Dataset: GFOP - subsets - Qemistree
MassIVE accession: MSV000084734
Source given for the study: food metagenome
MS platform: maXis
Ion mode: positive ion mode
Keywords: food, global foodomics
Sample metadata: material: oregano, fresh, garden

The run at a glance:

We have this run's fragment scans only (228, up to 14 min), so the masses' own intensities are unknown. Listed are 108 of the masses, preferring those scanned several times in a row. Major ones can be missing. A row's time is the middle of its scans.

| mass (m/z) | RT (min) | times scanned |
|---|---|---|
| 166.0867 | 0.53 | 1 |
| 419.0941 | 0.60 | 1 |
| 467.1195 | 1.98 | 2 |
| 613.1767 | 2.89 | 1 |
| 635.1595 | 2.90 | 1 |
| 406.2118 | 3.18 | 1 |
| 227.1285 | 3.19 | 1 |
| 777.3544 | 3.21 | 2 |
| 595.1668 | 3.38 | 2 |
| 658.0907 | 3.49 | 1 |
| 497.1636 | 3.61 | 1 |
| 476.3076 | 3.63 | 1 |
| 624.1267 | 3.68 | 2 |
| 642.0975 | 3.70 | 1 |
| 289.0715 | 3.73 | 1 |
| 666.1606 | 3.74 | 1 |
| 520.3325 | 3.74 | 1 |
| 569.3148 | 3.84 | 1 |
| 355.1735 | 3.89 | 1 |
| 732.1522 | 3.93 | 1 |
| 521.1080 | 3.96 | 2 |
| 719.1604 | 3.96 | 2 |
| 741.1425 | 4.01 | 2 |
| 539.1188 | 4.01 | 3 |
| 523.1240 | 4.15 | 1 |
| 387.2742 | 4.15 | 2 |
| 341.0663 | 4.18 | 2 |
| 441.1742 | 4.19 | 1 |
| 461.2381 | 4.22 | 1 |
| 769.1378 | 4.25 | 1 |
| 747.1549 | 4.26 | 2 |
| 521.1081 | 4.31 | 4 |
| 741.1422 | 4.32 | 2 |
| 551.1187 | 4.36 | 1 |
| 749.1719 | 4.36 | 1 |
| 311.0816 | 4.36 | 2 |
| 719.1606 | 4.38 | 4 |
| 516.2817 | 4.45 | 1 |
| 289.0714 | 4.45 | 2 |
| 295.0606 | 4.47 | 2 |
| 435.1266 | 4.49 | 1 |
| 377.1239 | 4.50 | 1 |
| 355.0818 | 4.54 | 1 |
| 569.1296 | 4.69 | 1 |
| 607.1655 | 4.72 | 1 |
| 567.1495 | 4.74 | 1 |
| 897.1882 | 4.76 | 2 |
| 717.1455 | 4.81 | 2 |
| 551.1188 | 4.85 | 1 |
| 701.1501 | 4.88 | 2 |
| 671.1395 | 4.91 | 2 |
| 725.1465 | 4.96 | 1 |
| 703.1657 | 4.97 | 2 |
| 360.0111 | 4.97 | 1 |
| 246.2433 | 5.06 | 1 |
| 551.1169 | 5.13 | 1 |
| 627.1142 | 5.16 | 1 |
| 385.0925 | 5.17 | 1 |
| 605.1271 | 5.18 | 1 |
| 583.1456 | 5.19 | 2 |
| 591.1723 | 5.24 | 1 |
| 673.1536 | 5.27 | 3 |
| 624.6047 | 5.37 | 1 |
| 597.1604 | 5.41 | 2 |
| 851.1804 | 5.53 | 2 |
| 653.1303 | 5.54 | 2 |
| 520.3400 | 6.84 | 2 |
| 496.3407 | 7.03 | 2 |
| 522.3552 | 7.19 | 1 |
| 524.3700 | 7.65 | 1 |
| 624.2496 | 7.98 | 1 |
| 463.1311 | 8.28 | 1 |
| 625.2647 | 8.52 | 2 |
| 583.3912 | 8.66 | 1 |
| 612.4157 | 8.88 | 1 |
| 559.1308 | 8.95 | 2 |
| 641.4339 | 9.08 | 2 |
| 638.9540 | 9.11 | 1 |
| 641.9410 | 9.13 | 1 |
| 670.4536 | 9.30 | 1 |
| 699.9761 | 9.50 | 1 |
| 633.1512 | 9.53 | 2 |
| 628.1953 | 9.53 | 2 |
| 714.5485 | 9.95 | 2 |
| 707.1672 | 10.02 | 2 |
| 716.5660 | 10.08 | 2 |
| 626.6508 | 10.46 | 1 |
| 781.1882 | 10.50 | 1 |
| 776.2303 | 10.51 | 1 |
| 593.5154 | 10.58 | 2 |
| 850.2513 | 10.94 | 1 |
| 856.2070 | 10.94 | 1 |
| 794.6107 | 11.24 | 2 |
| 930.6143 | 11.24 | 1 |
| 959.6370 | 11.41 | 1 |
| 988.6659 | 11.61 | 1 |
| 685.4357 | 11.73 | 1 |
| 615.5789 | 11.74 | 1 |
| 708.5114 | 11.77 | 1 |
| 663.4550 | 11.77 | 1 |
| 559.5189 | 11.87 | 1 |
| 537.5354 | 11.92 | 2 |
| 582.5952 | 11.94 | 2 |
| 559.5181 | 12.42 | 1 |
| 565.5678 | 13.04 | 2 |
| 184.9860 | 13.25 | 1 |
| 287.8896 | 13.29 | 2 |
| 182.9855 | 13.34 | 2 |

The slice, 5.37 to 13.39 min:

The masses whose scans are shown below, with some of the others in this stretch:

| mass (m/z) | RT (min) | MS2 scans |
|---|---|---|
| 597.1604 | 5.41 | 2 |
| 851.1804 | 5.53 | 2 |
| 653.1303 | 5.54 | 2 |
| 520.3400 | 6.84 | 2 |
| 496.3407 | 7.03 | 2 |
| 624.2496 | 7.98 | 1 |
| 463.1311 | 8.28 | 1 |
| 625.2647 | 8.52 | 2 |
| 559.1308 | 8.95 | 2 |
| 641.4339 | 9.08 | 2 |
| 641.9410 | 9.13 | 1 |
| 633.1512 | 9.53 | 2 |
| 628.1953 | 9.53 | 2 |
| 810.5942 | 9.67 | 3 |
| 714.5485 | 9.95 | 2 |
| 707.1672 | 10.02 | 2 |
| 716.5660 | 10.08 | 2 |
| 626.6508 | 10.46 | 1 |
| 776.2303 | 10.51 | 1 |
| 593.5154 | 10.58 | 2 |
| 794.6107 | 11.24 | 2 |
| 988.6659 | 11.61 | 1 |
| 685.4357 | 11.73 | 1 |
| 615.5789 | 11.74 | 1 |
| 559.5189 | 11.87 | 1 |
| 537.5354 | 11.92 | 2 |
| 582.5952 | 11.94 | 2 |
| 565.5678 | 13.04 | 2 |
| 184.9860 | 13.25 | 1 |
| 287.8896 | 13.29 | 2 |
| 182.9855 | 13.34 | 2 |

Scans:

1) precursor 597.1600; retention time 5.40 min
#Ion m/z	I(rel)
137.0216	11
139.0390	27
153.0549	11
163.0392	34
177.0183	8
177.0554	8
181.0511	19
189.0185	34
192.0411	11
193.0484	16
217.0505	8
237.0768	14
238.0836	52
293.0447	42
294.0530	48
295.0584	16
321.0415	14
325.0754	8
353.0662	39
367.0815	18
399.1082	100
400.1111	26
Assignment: Ion C28H30NaO13+, likely [M+Na]+ of C28H30O13; structure open. A better scan would help confirm this.
Peak formulas, by exact mass: 137.0216 = C5H6NaO3+; 139.0390 = C7H7O3+; 153.0549 = C8H9O3+; 163.0392 = C9H7O3+; 177.0183 = C9H5O4+; 177.0554 = C10H9O3+; 192.0411 = C10H8O4+•; 193.0484 = C8H10NaO4+; 217.0505 = C12H9O4+; 237.0768 = C12H13O5+; 238.0836 = C12H14O5+•; 293.0447 = C17H9O5+; 294.0530 = C17H10O5+•; 325.0754 = C9H18NaO11+; 353.0662 = C19H13O7+; 367.0815 = C20H15O7+; 399.1082 = C21H19O8+
Candidates for C28H30O13 [M+Na]+, with the chance of each: 0.11 CC(=O)OCC1OC(Oc2cc3c(cc2C2OCC4C(c5ccc6c(c5)OCO6)OCC24)OCO3)C(O)C(O)C1O (in silico); 0.03 CC(=O)OC1C(O)C(CO)OC(Oc2cc3c(cc2C2OCC4C(c5ccc6c(c5)OCO6)OCC24)OCO3)C1O (in silico); 0.86 something else

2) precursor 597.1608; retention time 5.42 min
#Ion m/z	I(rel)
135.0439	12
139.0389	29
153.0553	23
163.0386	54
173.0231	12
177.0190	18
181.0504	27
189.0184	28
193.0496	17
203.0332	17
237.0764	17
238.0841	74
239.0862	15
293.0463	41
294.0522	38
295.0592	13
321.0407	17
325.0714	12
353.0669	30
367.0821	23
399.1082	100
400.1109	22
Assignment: Ion C28H30NaO13+, likely [M+Na]+ of C28H30O13; structure open. A better scan would help confirm this.
Peak formulas, by exact mass: 135.0439 = C8H7O2+; 139.0389 = C7H7O3+; 153.0553 = C8H9O3+; 163.0386 = C9H7O3+; 177.0190 = C9H5O4+; 181.0504 = C9H9O4+; 193.0496 = C10H9O4+; 237.0764 = C12H13O5+; 238.0841 = C12H14O5+•; 293.0463 = C17H9O5+; 294.0522 = C17H10O5+•; 295.0592 = C15H12NaO5+; 325.0714 = C18H13O6+; 353.0669 = C19H13O7+; 367.0821 = C20H15O7+; 399.1082 = C21H19O8+
Candidates for C28H30O13 [M+Na]+, with the chance of each: 0.10 CC(=O)OCC1OC(Oc2cc3c(cc2C2OCC4C(c5ccc6c(c5)OCO6)OCC24)OCO3)C(O)C(O)C1O (in silico); 0.03 CC(=O)OC1C(O)C(CO)OC(Oc2cc3c(cc2C2OCC4C(c5ccc6c(c5)OCO6)OCC24)OCO3)C1O (in silico); 0.87 something else

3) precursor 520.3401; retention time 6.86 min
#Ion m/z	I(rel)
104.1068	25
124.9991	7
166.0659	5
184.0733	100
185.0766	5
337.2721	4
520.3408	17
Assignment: Fragments are those of a lysophosphatidylcholine. Mass fits LPC 18:2, C26H50NO7P, as [M+H]+. The chain is known only by its carbons and double bonds.
Peak formulas, by exact mass: 104.1068 = C5H14NO+; 124.9991 = C2H6O4P+; 166.0659 = C12H8N+; 184.0733 = C5H15NO4P+; 520.3408 = precursor

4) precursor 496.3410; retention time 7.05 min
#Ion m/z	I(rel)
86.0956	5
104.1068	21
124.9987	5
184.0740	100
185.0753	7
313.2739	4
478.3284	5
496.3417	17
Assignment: lysophosphatidylcholine; LPC 16:0; C24H50NO7P; [M+H]+. Branching and the place of the chain on the backbone are not determined.
Peak formulas, by exact mass: 86.0956 = C5H12N+; 104.1068 = C5H14NO+; 184.0740 = C5H15NO4P+; 313.2739 = C19H37O3+; 478.3284 = C24H49NO6P+ (H2O lost); 496.3417 = precursor

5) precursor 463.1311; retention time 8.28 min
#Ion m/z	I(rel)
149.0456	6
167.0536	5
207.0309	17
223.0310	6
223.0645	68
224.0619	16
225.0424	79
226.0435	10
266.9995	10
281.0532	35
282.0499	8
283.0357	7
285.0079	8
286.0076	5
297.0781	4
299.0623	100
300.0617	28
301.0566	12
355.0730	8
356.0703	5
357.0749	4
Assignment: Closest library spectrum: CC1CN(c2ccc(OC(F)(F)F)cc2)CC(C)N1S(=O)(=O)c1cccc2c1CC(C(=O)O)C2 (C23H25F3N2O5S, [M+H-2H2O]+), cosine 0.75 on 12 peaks; too weak to name it.

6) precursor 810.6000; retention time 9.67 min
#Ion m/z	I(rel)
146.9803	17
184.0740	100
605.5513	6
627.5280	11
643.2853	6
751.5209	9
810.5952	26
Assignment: The ion is C44H86NNaO8P+.

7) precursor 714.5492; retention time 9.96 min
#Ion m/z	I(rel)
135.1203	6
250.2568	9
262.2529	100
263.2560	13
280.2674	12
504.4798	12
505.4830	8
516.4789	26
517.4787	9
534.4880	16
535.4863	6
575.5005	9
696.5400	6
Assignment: Tentatively the lipid HexCer 34:2;O3 (C40H75NO9, [M+H]+).
Peak formulas, by exact mass: 262.2529 = C18H32N+; 504.4798 = C33H62NO2+; 516.4789 = C34H62NO2+; 517.4787 = C38H61+; 534.4880 = C34H64NO3+; 535.4863 = C38H63O+; 696.5400 = C40H74NO8+ (H2O lost)

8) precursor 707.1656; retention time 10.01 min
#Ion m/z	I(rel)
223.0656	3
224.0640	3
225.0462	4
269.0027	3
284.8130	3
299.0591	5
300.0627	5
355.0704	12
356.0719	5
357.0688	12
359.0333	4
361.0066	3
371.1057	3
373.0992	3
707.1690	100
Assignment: Reads as siloxane background ion.

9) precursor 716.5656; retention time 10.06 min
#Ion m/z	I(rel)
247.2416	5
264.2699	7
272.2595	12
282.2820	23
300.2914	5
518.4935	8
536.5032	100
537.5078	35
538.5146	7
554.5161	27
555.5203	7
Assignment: Ion C40H78NO9+, likely [M+H]+ of C40H77NO9; structure open.
Peak formulas, by exact mass: 247.2416 = C18H31+; 264.2699 = C18H34N+; 272.2595 = C16H34NO2+; 300.2914 = C18H38NO2+; 518.4935 = C34H64NO2+; 536.5032 = C34H66NO3+; 554.5161 = C34H68NO4+

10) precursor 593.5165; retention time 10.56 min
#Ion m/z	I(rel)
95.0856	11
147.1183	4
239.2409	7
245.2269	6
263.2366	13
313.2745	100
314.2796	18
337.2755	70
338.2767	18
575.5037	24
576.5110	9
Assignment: Ion C37H69O5+, likely [M+H]+ of C37H68O5; structure open.
Peak formulas, by exact mass: 95.0856 = C7H11+; 245.2269 = C18H29+; 263.2366 = C18H31O+; 313.2745 = C19H37O3+; 337.2755 = C21H37O3+; 575.5037 = C37H67O4+ (H2O lost)

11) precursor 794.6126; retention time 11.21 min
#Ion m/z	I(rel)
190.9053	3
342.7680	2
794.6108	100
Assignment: The ion is C44H85NNaO9+. Another ion of the same compound would help confirm this.

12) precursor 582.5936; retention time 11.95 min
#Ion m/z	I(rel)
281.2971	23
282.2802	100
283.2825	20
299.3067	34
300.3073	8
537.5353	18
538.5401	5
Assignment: [M+NH4]+ of C36H72N2O2; probably N-[2-(hexadecanoylamino)ethyl]octadecanamide, CCCCCCCCCCCCCCCCCC(=O)NCCNC(=O)CCCCCCCCCCCCCCC or a near isomer.
Peak formulas, by exact mass: 282.2802 = C18H36NO+; 299.3067 = C18H39N2O+; 537.5353 = C34H69N2O2+ (C2H7N lost)

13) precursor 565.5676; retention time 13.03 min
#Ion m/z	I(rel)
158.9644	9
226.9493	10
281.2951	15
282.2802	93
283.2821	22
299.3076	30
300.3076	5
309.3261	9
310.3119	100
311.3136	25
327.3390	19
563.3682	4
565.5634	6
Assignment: [M+H]+ of C36H72N2O2; a weak lead is N-[2-(hexadecanoylamino)ethyl]octadecanamide, CCCCCCCCCCCCCCCCCC(=O)NCCNC(=O)CCCCCCCCCCCCCCC or something close to it. Class: Fatty Acyls.
Peak formulas, by exact mass: 281.2951 = C18H37N2+; 282.2802 = C18H36NO+; 299.3076 = C18H39N2O+; 309.3261 = C20H41N2+; 310.3119 = C20H40NO+; 327.3390 = C20H43N2O+; 565.5634 = precursor

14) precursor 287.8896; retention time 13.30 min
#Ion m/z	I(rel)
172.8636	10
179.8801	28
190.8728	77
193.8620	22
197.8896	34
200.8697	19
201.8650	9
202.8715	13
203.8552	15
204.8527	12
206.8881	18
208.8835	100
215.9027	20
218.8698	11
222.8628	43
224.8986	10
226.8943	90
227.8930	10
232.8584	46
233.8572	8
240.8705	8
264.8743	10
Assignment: Reads as inorganic or metal-containing ion.

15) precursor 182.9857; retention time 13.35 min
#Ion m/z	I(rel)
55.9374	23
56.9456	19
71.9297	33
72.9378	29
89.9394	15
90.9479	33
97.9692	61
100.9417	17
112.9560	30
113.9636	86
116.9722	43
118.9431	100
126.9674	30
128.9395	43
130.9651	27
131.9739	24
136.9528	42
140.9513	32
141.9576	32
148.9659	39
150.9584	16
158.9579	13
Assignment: Reads as inorganic or metal-containing ion.

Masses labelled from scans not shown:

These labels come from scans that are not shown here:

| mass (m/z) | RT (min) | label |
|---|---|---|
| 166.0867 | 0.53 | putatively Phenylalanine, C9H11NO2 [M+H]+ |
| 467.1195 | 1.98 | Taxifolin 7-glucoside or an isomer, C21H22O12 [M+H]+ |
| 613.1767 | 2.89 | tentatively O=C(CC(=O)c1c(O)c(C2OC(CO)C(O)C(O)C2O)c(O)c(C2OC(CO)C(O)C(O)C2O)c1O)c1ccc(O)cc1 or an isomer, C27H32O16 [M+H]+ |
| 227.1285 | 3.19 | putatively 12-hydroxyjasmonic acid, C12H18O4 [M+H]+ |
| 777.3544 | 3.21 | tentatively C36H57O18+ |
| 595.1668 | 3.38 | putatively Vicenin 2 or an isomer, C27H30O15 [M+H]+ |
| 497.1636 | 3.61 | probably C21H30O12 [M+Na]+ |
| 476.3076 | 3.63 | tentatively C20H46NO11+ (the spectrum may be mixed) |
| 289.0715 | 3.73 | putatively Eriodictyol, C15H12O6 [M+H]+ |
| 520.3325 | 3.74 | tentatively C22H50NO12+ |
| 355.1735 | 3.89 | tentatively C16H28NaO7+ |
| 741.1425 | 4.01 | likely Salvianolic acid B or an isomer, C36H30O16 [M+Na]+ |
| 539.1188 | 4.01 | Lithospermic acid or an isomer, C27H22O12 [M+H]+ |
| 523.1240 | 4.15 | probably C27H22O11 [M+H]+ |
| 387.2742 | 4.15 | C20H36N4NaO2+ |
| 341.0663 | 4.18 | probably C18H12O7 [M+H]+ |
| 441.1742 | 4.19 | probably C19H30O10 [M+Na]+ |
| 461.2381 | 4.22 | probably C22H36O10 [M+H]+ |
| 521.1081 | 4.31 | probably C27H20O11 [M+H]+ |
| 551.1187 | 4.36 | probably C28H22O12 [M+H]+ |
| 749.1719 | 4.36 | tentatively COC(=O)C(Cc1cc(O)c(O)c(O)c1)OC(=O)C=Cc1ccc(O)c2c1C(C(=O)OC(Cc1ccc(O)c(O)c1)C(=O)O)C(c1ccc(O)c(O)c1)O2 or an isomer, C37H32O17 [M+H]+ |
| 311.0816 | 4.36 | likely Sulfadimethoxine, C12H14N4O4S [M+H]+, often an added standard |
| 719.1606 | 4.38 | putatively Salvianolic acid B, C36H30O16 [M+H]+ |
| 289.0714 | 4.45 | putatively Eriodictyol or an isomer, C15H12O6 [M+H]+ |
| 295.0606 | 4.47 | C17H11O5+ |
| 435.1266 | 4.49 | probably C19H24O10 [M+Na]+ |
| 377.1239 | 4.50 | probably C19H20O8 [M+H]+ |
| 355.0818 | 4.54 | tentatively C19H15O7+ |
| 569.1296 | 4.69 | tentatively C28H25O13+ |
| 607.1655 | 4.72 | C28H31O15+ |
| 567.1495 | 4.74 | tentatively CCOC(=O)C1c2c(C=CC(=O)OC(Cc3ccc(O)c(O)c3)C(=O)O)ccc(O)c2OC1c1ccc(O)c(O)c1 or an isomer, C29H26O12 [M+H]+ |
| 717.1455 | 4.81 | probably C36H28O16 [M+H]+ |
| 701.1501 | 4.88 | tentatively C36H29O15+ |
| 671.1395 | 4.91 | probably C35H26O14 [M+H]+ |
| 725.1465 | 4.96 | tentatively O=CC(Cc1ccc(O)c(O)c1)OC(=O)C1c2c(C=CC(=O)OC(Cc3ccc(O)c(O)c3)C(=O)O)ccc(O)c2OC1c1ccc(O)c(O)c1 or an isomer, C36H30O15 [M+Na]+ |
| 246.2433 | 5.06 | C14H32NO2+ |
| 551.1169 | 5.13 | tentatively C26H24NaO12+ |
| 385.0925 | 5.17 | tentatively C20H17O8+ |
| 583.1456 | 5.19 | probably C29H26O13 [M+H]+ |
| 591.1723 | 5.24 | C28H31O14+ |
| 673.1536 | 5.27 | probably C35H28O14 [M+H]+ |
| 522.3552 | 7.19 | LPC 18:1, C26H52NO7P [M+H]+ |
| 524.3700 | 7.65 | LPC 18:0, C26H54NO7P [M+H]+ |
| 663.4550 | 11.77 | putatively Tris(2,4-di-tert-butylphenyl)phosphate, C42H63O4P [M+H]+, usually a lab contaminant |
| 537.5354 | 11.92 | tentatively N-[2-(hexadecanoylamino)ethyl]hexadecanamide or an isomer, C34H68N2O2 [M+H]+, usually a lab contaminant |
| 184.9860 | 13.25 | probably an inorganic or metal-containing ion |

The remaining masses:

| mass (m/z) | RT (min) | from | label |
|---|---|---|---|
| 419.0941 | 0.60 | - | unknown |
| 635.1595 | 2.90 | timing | probably [M+Na]+ of the molecule that gives 613.1767 (C27H32O16) |
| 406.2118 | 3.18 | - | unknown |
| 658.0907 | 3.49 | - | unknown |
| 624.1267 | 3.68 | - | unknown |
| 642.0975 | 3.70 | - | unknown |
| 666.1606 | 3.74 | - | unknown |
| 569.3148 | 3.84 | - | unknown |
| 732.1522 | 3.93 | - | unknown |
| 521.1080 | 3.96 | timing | probably [M+H-H2O]+ of the molecule that gives 539.1188 (Lithospermic acid or an isomer) |
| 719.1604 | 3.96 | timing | probably [M+H]+ of the molecule that gives 741.1425 (likely Salvianolic acid B or an isomer) |
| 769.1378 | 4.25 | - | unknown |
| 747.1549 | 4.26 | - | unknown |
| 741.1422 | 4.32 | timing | probably [M+Na]+ of the molecule that gives 719.1606 (putatively Salvianolic acid B) |
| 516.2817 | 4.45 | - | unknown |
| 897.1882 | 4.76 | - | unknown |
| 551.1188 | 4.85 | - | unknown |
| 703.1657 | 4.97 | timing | probably [M+H]+ of the molecule that gives 725.1465 (C36H30O15) |
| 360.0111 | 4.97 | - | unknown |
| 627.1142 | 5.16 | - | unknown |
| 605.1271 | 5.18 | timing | probably [M+Na]+ of the molecule that gives 583.1456 (C29H26O13) |
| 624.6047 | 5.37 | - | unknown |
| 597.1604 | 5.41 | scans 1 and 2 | probably C28H30O13 [M+Na]+ |
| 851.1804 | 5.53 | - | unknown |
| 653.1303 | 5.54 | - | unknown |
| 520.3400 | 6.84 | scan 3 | LPC 18:2, C26H50NO7P [M+H]+ |
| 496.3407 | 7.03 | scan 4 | LPC 16:0, C24H50NO7P [M+H]+ |
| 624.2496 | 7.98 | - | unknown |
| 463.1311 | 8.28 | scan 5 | unknown |
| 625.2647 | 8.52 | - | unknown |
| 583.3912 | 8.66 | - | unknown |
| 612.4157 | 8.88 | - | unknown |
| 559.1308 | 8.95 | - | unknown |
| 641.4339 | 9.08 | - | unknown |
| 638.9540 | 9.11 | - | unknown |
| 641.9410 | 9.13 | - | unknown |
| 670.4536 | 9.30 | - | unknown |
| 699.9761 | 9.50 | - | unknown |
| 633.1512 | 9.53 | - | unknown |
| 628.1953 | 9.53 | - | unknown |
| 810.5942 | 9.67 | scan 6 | C44H86NNaO8P+ |
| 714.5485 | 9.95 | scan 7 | tentatively HexCer 34:2;O3, C40H75NO9 [M+H]+ |
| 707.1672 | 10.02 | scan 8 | probably a siloxane background ion |
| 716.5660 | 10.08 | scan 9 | probably C40H77NO9 [M+H]+ |
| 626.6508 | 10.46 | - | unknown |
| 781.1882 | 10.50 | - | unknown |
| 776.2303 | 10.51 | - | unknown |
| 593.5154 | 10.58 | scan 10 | probably C37H68O5 [M+H]+ |
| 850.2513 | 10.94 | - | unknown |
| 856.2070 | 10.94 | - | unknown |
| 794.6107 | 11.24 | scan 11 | probably C44H85NNaO9+ |
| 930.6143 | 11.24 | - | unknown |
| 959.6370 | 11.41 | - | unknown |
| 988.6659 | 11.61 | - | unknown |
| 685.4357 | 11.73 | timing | probably [M+Na]+ of the molecule that gives 663.4550 (putatively Tris(2,4-di-tert-butylphenyl)phosphate), usually a lab contaminant |
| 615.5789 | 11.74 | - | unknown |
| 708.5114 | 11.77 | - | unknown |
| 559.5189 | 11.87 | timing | probably [M+Na]+ of the molecule that gives 537.5354 (tentatively N-[2-(hexadecanoylamino)ethyl]hexadecanamide or an isomer), usually a lab contaminant |
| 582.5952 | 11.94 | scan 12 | likely N-[2-(hexadecanoylamino)ethyl]octadecanamide or an isomer, C36H72N2O2 [M+NH4]+, usually a lab contaminant |
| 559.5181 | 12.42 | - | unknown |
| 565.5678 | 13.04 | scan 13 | tentatively N-[2-(hexadecanoylamino)ethyl]octadecanamide or an isomer, C36H72N2O2 [M+H]+, usually a lab contaminant |
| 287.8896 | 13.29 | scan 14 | probably an inorganic or metal-containing ion |
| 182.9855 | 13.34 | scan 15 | probably an inorganic or metal-containing ion |

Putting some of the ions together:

- At 2.89 min, 2 masses probably come from one molecule, tentatively O=C(CC(=O)c1c(O)c(C2OC(CO)C(O)C(O)C2O)c(O)c(C2OC(CO)C(O)C(O)C2O)c1O)c1ccc(O)cc1 or an isomer (C27H32O16): 613.1767 [M+H]+ and 635.1595 [M+Na]+.
- At 4.01 min, 2 masses probably come from one molecule, likely Salvianolic acid B or an isomer (C36H30O16): 741.1425 [M+Na]+ and 719.1604 [M+H]+.
- At 4.01 min, 2 masses probably come from one molecule, Lithospermic acid or an isomer (C27H22O12): 539.1188 [M+H]+ and 521.1080 [M+H-H2O]+.
- At 4.38 min, 2 masses probably come from one molecule, putatively Salvianolic acid B (C36H30O16): 719.1606 [M+H]+ and 741.1422 [M+Na]+.
- At 4.96 min, 2 masses probably come from one molecule, tentatively O=CC(Cc1ccc(O)c(O)c1)OC(=O)C1c2c(C=CC(=O)OC(Cc3ccc(O)c(O)c3)C(=O)O)ccc(O)c2OC1c1ccc(O)c(O)c1 or an isomer (C36H30O15): 725.1465 [M+Na]+ and 703.1657 [M+H]+.
- At 5.19 min, 2 masses probably come from one molecule, C29H26O13: 583.1456 [M+H]+ and 605.1271 [M+Na]+.
- At 11.77 min, 2 masses probably come from one molecule, putatively Tris(2,4-di-tert-butylphenyl)phosphate (C42H63O4P), usually a lab contaminant: 663.4550 [M+H]+ and 685.4357 [M+Na]+.
- At 11.92 min, 2 masses probably come from one molecule, tentatively N-[2-(hexadecanoylamino)ethyl]hexadecanamide or an isomer (C34H68N2O2), usually a lab contaminant: 537.5354 [M+H]+ and 559.5189 [M+Na]+.